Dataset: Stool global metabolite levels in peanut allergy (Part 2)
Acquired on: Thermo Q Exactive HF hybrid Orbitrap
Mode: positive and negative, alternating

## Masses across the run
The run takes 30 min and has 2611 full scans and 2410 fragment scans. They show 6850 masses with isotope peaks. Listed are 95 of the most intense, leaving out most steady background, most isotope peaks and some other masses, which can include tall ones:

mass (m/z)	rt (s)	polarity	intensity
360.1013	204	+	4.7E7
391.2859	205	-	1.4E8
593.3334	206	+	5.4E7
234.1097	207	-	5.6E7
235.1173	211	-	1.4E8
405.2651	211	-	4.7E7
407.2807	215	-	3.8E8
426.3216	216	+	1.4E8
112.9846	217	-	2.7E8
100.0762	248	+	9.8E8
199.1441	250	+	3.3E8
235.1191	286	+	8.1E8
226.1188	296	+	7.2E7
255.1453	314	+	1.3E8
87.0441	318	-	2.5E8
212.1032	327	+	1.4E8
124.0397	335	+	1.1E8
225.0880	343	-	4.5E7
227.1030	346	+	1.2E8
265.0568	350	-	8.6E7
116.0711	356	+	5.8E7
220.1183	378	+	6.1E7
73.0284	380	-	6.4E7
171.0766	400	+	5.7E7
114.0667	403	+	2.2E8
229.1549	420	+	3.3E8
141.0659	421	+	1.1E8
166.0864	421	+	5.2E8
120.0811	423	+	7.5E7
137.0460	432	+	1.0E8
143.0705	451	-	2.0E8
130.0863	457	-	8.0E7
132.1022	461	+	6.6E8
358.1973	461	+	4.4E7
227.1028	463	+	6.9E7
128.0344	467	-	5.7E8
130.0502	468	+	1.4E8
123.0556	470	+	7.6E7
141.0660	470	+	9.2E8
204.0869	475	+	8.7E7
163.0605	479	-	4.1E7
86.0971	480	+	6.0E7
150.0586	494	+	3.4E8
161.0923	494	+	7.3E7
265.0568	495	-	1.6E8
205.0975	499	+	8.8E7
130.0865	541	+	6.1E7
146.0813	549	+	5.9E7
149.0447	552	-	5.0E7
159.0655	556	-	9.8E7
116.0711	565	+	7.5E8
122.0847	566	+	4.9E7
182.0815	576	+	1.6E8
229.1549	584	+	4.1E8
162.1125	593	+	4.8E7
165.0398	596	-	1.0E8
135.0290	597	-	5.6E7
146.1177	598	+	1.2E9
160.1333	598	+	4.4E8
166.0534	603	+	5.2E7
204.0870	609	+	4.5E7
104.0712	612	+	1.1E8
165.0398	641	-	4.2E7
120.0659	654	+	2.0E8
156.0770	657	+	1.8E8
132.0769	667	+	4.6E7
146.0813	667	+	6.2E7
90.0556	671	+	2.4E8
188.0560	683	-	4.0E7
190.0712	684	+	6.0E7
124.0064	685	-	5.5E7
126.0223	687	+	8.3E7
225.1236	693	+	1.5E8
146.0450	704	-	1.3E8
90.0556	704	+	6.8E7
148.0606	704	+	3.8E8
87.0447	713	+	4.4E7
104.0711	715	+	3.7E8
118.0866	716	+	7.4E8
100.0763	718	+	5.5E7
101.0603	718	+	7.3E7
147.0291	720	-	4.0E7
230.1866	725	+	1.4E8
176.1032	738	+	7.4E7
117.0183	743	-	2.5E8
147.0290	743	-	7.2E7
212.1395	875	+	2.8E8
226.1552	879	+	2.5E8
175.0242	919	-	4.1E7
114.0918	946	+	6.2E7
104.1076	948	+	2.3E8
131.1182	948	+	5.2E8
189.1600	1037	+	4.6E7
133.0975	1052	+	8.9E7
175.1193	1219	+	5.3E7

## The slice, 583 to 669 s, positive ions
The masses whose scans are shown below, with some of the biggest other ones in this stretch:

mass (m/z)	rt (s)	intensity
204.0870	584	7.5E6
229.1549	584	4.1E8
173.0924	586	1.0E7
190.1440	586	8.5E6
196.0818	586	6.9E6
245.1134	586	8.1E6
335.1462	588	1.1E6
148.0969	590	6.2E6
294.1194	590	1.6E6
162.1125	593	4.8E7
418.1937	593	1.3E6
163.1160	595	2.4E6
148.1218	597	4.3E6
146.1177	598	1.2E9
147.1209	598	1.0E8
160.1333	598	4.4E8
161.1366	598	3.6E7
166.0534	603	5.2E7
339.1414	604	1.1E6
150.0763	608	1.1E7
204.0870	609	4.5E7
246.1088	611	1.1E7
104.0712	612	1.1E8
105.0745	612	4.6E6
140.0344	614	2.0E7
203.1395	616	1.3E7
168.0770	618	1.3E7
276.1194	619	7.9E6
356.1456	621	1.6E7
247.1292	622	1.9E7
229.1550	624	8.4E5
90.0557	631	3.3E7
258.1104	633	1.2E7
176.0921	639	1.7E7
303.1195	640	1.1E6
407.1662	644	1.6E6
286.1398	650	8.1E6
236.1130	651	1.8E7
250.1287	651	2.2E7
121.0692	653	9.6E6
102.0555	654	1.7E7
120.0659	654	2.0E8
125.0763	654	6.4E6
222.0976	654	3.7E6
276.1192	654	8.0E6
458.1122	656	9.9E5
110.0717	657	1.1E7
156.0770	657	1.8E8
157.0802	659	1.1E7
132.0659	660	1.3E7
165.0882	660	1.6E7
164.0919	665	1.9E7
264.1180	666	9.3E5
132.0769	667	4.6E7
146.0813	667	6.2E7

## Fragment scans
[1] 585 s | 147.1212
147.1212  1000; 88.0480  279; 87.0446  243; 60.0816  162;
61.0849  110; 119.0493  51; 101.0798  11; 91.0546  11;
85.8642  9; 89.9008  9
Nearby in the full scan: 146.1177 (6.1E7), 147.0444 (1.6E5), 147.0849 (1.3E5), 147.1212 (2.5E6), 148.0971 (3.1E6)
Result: Ion formula probably C7H16NO2+. The selected precursor is its M+1 isotope peak.

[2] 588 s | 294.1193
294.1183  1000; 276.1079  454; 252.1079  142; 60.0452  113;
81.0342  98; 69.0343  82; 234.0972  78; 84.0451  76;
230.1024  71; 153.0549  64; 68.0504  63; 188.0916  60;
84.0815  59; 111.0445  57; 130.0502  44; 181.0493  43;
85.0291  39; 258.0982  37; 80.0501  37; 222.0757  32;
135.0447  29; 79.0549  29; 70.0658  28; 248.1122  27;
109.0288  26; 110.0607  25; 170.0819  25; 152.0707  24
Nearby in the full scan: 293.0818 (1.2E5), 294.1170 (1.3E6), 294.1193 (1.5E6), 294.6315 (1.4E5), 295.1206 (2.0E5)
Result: Ion C11H20NO8+, likely [M+H]+ of C11H19NO8; structure open.
Fragment ions:
  294.1183 precursor
  276.1079 C11H18NO7+ (H2O lost)
  258.0982 C11H16NO6+ (2 H2O lost)
  252.1079 C9H18NO7+ (C2H2O lost)
  248.1122 C10H18NO6+ (CH2O2 lost)
  234.0972 C9H16NO6+ (C2H4O2 lost)
  230.1024 C10H16NO5+ (CH2O2 + H2O lost)
  222.0757 C11H12NO4+
  188.0916 C8H14NO4+ (C3H6O4 lost)
  181.0493 C9H9O4+
  170.0819 C8H12NO3+ (C3H8O5 lost)
  153.0549 C8H9O3+
  152.0707 C8H10NO2+
  135.0447 C8H7O2+
  130.0502 C5H8NO3+ (C6H12O5 lost)
  111.0445 C6H7O2+ (C5H13NO6 lost)
  110.0607 C6H8NO+ (C5H12O7 lost)
  109.0288 C6H5O2+
  85.0291 C4H5O2+
  84.0815 C5H10N+
  84.0451 C4H6NO+
  81.0342 C5H5O+
  80.0501 C5H6N+
  79.0549 C6H7+
  70.0658 C4H8N+
  69.0343 C4H5O+
  68.0504 C4H6N+
  60.0452 C2H6NO+

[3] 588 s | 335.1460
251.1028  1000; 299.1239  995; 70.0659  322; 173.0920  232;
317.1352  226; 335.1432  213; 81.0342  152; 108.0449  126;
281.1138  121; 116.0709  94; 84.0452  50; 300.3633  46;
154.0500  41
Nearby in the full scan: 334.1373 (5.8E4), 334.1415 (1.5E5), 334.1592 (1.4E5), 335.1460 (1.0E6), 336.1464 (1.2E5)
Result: Ion C13H23N2O8+, likely [M+H]+ of C13H22N2O8; structure open.
Structure candidates for C13H22N2O8 [M+H]+, most likely first:
  O=C(CNCC(=O)N1CCCC1C(=O)O)C(O)C(O)C(O)CO (in silico), p=17%
  not listed, p=83%
Fragment ions:
  335.1432 precursor
  317.1352 C13H21N2O7+ (H2O lost)
  299.1239 C13H19N2O6+ (2 H2O lost)
  281.1138 C13H17N2O5+ (3 H2O lost)
  251.1028 C12H15N2O4+
  173.0920 C7H13N2O3+ (C6H10O5 lost)
  154.0500 C7H8NO3+ (C6H15NO5 lost)
  116.0709 C5H10NO2+
  108.0449 C6H6NO+
  84.0452 C4H6NO+
  81.0342 C5H5O+
  70.0659 C4H8N+

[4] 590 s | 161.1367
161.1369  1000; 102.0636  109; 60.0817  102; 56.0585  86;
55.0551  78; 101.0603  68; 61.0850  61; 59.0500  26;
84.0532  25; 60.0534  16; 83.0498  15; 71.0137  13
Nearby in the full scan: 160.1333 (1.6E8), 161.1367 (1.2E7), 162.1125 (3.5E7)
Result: Composition C8H18NO2+; not identified further. The selected precursor is its M+1 isotope peak.

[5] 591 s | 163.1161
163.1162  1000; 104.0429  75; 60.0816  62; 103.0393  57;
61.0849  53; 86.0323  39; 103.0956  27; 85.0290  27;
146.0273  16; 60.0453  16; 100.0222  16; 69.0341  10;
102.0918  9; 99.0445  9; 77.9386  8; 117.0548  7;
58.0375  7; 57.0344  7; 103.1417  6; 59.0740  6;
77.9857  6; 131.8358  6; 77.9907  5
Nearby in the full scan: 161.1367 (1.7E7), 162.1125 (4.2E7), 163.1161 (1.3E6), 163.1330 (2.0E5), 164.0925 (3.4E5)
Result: Composition C7H16NO3+; not identified further. The selected precursor is its M+1 isotope peak.

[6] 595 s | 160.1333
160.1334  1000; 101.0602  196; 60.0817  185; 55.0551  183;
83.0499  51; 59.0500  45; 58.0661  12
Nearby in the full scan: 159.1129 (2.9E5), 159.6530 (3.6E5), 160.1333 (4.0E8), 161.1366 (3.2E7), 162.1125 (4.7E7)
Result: Composition C8H18NO2+; not identified further.
Fragment ions:
  160.1334 precursor
  101.0602 C5H9O2+ (C3H9N lost)
  83.0499 C5H7O+
  60.0817 C3H10N+ (C5H8O2 lost)
  59.0500 C3H7O+ (C5H11NO lost)
  58.0661 C3H8N+ (C5H10O2 lost)
  55.0551 C4H7+ (C4H11NO2 lost)

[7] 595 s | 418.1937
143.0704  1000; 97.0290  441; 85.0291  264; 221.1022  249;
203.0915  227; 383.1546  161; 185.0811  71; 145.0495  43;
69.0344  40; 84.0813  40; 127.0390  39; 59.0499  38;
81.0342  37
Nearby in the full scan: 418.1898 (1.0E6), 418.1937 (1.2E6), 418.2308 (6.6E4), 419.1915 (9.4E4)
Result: Ion C15H32NO12+, likely [M+NH4]+ of C15H28O12; structure open.
Structure candidates for C15H28O12 [M+NH4]+, most likely first:
  CC(O)COC1C(O)C(CO)OC(OC2C(CO)OC(O)C(O)C2O)C1O, p=5%
  CC(O)COCC1OC(OC2(CO)OC(CO)C(O)C2O)C(O)C(O)C1O, p=5%
  CC(O)COC1C(OC2C(CO)OC(O)C(O)C2O)OC(CO)C(O)C1O, p=4%
  not listed, p=86%
Fragment ions:
  383.1546 C15H27O11+ (H2O + NH3 lost)
  221.1022 C9H17O6+ (C6H15NO6 lost)
  203.0915 C9H15O5+
  185.0811 C9H13O4+
  145.0495 C6H9O4+
  143.0704 C7H11O3+
  97.0290 C5H5O2+
  85.0291 C4H5O2+
  69.0344 C4H5O+

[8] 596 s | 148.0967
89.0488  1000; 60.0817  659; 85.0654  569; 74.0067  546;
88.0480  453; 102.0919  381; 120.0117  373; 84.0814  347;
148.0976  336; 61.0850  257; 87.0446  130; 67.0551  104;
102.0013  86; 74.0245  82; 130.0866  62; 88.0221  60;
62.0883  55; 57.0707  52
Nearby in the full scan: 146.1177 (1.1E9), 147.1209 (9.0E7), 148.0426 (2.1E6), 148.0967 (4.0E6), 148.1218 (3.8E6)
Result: Composition C6H14NO3+; not identified further. The spectrum may be mixed.

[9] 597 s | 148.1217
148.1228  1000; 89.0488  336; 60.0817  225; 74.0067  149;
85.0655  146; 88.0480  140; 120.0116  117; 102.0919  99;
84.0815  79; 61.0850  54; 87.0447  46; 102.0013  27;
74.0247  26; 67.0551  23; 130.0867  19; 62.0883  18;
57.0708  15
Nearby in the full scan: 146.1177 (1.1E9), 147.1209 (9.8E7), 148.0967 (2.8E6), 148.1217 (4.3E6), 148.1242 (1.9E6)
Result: Precursor loses C3H9N to 89.0488. Fragments with one fitting formula: 102.0919 C5H12NO+. No confident formula. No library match. The spectrum may be mixed.

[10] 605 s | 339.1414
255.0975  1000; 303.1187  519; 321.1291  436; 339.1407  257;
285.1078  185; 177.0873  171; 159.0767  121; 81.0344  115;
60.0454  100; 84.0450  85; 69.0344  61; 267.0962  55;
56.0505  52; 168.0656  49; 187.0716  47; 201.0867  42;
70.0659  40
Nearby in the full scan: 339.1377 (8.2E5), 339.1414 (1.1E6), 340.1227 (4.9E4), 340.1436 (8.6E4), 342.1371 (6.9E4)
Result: Precursor loses C6H10O5 to 177.0873, C6H12O6 to 159.0767. Fragments with one fitting formula: 159.0767 C6H11N2O3+, 84.0450 C4H6NO+, 81.0344 C5H5O+, 69.0344 C4H5O+, 60.0454 C2H6NO+, 56.0505 C3H6N+. No confident formula. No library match.

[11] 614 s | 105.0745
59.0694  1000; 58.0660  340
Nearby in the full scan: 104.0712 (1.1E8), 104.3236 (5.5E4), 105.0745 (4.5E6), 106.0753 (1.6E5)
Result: Ion formula probably C4H10NO2+. The selected precursor is its M+1 isotope peak.

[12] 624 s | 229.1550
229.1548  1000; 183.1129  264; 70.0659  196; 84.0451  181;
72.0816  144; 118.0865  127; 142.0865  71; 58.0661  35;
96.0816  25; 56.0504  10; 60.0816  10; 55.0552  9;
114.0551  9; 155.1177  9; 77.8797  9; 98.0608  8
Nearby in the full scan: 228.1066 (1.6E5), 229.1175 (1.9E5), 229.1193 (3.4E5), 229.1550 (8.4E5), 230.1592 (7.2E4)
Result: Tentatively Tmap, CC(C(=O)N1CCCC1C(=O)[O-])[N+](C)(C)C (C11H21N2O3, [M]+). Class: Carboxylic acids and derivatives.
Structure candidates for C11H20N2O3 [M]+, most likely first:
  Tmap, CC(C(=O)N1CCCC1C(=O)[O-])[N+](C)(C)C, p=68%
  not listed, p=32%
Fragment ions:
  229.1548 precursor
  183.1129 C9H15N2O2+ (C2H6O lost)
  142.0865 C7H12NO2+ (C4H9NO lost)
  118.0865 C5H12NO2+ (C6H9NO lost)
  96.0816 C6H10N+ (C5H11NO3 lost)
  84.0451 C4H6NO+ (C7H15NO2 lost)
  72.0816 C4H10N+ (C7H11NO3 lost)
  70.0659 C4H8N+ (C7H13NO3 lost)
  58.0661 C3H8N+ (C8H13NO3 lost)

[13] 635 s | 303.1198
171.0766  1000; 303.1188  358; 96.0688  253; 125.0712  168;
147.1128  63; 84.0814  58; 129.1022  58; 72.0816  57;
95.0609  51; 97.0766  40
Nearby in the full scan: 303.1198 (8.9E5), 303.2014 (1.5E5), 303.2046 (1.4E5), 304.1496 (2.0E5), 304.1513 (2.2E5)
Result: Precursor loses C5H8O4 to 171.0766. Ranked ion formulas (unconfirmed): C12H19N2O7+, score 0.61. Top candidate: [M+H]+ of C12H18N2O7. Assuming C12H19N2O7+: peaks explained: 171.0766 C7H11N2O3+, 147.1128 C6H15N2O2+, 129.1022 C6H13N2O+, 125.0712 C6H9N2O+, 95.0609 C5H7N2+, 84.0814 C5H10N+, 72.0816 C4H10N+. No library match.

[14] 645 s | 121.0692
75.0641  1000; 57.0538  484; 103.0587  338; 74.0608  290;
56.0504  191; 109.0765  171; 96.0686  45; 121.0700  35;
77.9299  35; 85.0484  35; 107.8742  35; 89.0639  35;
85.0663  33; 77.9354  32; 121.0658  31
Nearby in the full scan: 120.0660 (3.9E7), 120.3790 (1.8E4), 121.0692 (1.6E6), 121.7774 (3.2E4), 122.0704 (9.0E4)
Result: Composition C4H10NO3+; not identified further. The selected precursor is its M+1 isotope peak.

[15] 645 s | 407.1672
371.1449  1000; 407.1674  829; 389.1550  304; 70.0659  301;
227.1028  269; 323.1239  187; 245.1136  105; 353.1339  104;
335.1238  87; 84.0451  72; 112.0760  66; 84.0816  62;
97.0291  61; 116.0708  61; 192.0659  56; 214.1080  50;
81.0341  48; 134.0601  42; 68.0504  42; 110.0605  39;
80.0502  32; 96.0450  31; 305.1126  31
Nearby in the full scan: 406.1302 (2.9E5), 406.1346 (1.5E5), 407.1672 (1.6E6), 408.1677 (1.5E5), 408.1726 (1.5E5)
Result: Ion C16H27N2O10+, likely [M+H]+ of C16H26N2O10; structure open. Class: Carboxylic acids and derivatives.
Structure candidates for C16H26N2O10 [M+H]+, most likely first:
  O=C(O)CCC(NC(=O)C1CCCN1CC(=O)C(O)C(O)C(O)CO)C(=O)O (in silico), p=9%
  O=C(O)CCC(NC(=O)C1CCCN1CC1(O)OC(CO)C(O)C1O)C(=O)O (in silico), p=6%
  C=CC(=CNC(=O)C(O)CC(NC1(CO)OCC(O)C(O)C1O)C(=O)O)CO, p=3%
  not listed, p=82%
Fragment ions:
  407.1674 precursor
  389.1550 C16H25N2O9+ (H2O lost)
  371.1449 C16H23N2O8+ (2 H2O lost)
  353.1339 C16H21N2O7+ (3 H2O lost)
  335.1238 C16H19N2O6+
  323.1239 C15H19N2O6+
  245.1136 C10H17N2O5+ (C6H10O5 lost)
  227.1028 C10H15N2O4+ (C6H12O6 lost)
  214.1080 C10H16NO4+ (C6H11NO6 lost)
  192.0659 C10H10NO3+
  134.0601 C8H8NO+
  116.0708 C5H10NO2+
  112.0760 C6H10NO+
  97.0291 C5H5O2+
  84.0816 C5H10N+
  84.0451 C4H6NO+
  81.0341 C5H5O+
  70.0659 C4H8N+
  68.0504 C4H6N+

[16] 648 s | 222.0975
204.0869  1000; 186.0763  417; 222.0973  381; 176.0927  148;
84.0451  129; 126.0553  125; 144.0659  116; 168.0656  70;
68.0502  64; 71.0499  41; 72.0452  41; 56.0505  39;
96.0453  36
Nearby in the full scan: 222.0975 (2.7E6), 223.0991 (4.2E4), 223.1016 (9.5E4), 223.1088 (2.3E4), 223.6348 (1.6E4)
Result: Tentative: N-acetylglucosamine (C8H15NO6, [M+H]+), CC(=O)NC1C(O)OC(CO)C(O)C1O, or a close isomer. The isomer N-Acetyl-D-Mannosamine (CC(=O)NC(C=O)C(O)C(O)C(O)CO) fits about as well.
Fragment ions:
  222.0973 precursor
  204.0869 C8H14NO5+ (H2O lost)
  186.0763 C8H12NO4+ (2 H2O lost)
  168.0656 C8H10NO3+ (3 H2O lost)
  144.0659 C6H10NO3+ (C2H6O3 lost)
  126.0553 C6H8NO2+
  96.0453 C5H6NO+
  84.0451 C4H6NO+ (C4H10O5 lost)

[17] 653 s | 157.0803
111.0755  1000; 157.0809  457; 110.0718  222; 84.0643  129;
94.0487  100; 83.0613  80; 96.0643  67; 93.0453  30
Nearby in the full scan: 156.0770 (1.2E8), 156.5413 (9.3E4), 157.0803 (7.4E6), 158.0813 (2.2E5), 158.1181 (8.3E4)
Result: Composition C6H10N3O2+; not identified further. The selected precursor is its M+1 isotope peak.

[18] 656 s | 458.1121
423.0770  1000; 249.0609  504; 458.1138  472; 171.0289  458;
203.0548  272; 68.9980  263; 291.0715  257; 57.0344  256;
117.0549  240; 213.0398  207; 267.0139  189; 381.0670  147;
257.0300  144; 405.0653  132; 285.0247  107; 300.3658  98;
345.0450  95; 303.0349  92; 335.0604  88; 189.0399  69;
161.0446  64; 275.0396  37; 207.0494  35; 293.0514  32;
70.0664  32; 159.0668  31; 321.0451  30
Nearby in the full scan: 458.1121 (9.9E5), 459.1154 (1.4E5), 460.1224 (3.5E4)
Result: Precursor loses H2O + NH3 to 423.0770. Ranked ion formulas (unconfirmed): C19H24NO10S+, score 0.78. Assuming C19H24NO10S+: fragment formulas: 423.0770 C19H19O9S+, 405.0653 C19H17O8S+, 381.0670 C17H17O8S+, 345.0450 C17H13O6S+, 335.0604 C16H15O6S+, 303.0349 C11H11O10+, 291.0715 C11H15O9+, 285.0247 C11H9O9+, 267.0139 C11H7O8+, 257.0300 C10H9O8+, 249.0609 C9H13O8+, 213.0398 C9H9O6+, 203.0548 C8H11O6+, 189.0399 C7H9O6+, 171.0289 C7H7O5+, 161.0446 C6H9O5+, 117.0549 C5H9O3+, 68.9980 C3HO2+, 57.0344 C3H5O+. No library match.

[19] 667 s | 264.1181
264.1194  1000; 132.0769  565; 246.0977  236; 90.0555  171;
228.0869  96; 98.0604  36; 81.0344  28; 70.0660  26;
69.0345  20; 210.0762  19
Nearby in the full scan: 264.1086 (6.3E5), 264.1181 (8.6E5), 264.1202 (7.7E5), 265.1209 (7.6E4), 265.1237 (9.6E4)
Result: Tentatively Creatine riboside, CN(CC(=O)O)C(N)=NC1OC(CO)C(O)C1O (C9H17N3O6, [M+H]+). The spectrum may be mixed.
Structure candidates for C9H17N3O6 [M+H]+, most likely first:
  Creatine riboside, CN(CC(=O)O)C(N)=NC1OC(CO)C(O)C1O, p=60%
  not listed, p=40%
Fragment ions:
  264.1194 precursor
  132.0769 C4H10N3O2+ (C5H8O4 lost)
  98.0604 C5H8NO+ (C4H10N2O5 lost)
  90.0555 C3H8NO2+ (C6H10N2O4 lost)
  81.0344 C5H5O+ (C4H13N3O5 lost)
  70.0660 C4H8N+ (C5H10N2O6 lost)

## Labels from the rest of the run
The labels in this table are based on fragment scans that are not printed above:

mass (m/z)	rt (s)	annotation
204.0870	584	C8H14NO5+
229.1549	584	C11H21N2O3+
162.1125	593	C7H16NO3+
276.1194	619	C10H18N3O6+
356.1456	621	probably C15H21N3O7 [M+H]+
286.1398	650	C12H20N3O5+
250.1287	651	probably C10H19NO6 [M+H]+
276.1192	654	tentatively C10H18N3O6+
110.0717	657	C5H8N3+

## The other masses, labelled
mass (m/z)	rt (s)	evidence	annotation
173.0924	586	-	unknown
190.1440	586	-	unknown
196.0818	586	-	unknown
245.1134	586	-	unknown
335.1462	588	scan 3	probably C13H22N2O8 [M+H]+
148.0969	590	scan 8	probably C6H14NO3+ (the spectrum may be mixed)
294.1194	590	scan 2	probably C11H19NO8 [M+H]+
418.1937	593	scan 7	probably C15H28O12 [M+NH4]+
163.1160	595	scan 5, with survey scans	probably an isotope peak of 162.1125
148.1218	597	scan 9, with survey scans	probably an isotope peak of 146.1177
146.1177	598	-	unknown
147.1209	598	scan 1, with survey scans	probably an isotope peak of 146.1177
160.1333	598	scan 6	C8H18NO2+
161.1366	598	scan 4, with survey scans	probably an isotope peak of 160.1333
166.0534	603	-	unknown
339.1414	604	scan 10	unknown
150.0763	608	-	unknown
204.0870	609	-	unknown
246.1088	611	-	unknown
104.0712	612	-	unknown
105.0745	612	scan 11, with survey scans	probably an isotope peak of 104.0712
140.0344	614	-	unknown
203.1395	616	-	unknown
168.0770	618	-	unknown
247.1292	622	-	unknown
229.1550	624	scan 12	tentatively Tmap, C11H21N2O3 [M]+
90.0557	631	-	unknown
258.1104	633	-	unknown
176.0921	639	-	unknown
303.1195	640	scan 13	unknown
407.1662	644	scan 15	probably C16H26N2O10 [M+H]+
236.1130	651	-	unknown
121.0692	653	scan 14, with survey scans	probably an isotope peak of 120.0659
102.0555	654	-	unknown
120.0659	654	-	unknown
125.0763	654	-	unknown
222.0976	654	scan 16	tentatively N-acetylglucosamine or an isomer, C8H15NO6 [M+H]+
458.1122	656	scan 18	unknown
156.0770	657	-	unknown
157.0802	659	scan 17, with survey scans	probably an isotope peak of 156.0770
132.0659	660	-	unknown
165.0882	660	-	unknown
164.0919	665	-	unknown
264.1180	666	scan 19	tentatively Creatine riboside, C9H17N3O6 [M+H]+ (the spectrum may be mixed)
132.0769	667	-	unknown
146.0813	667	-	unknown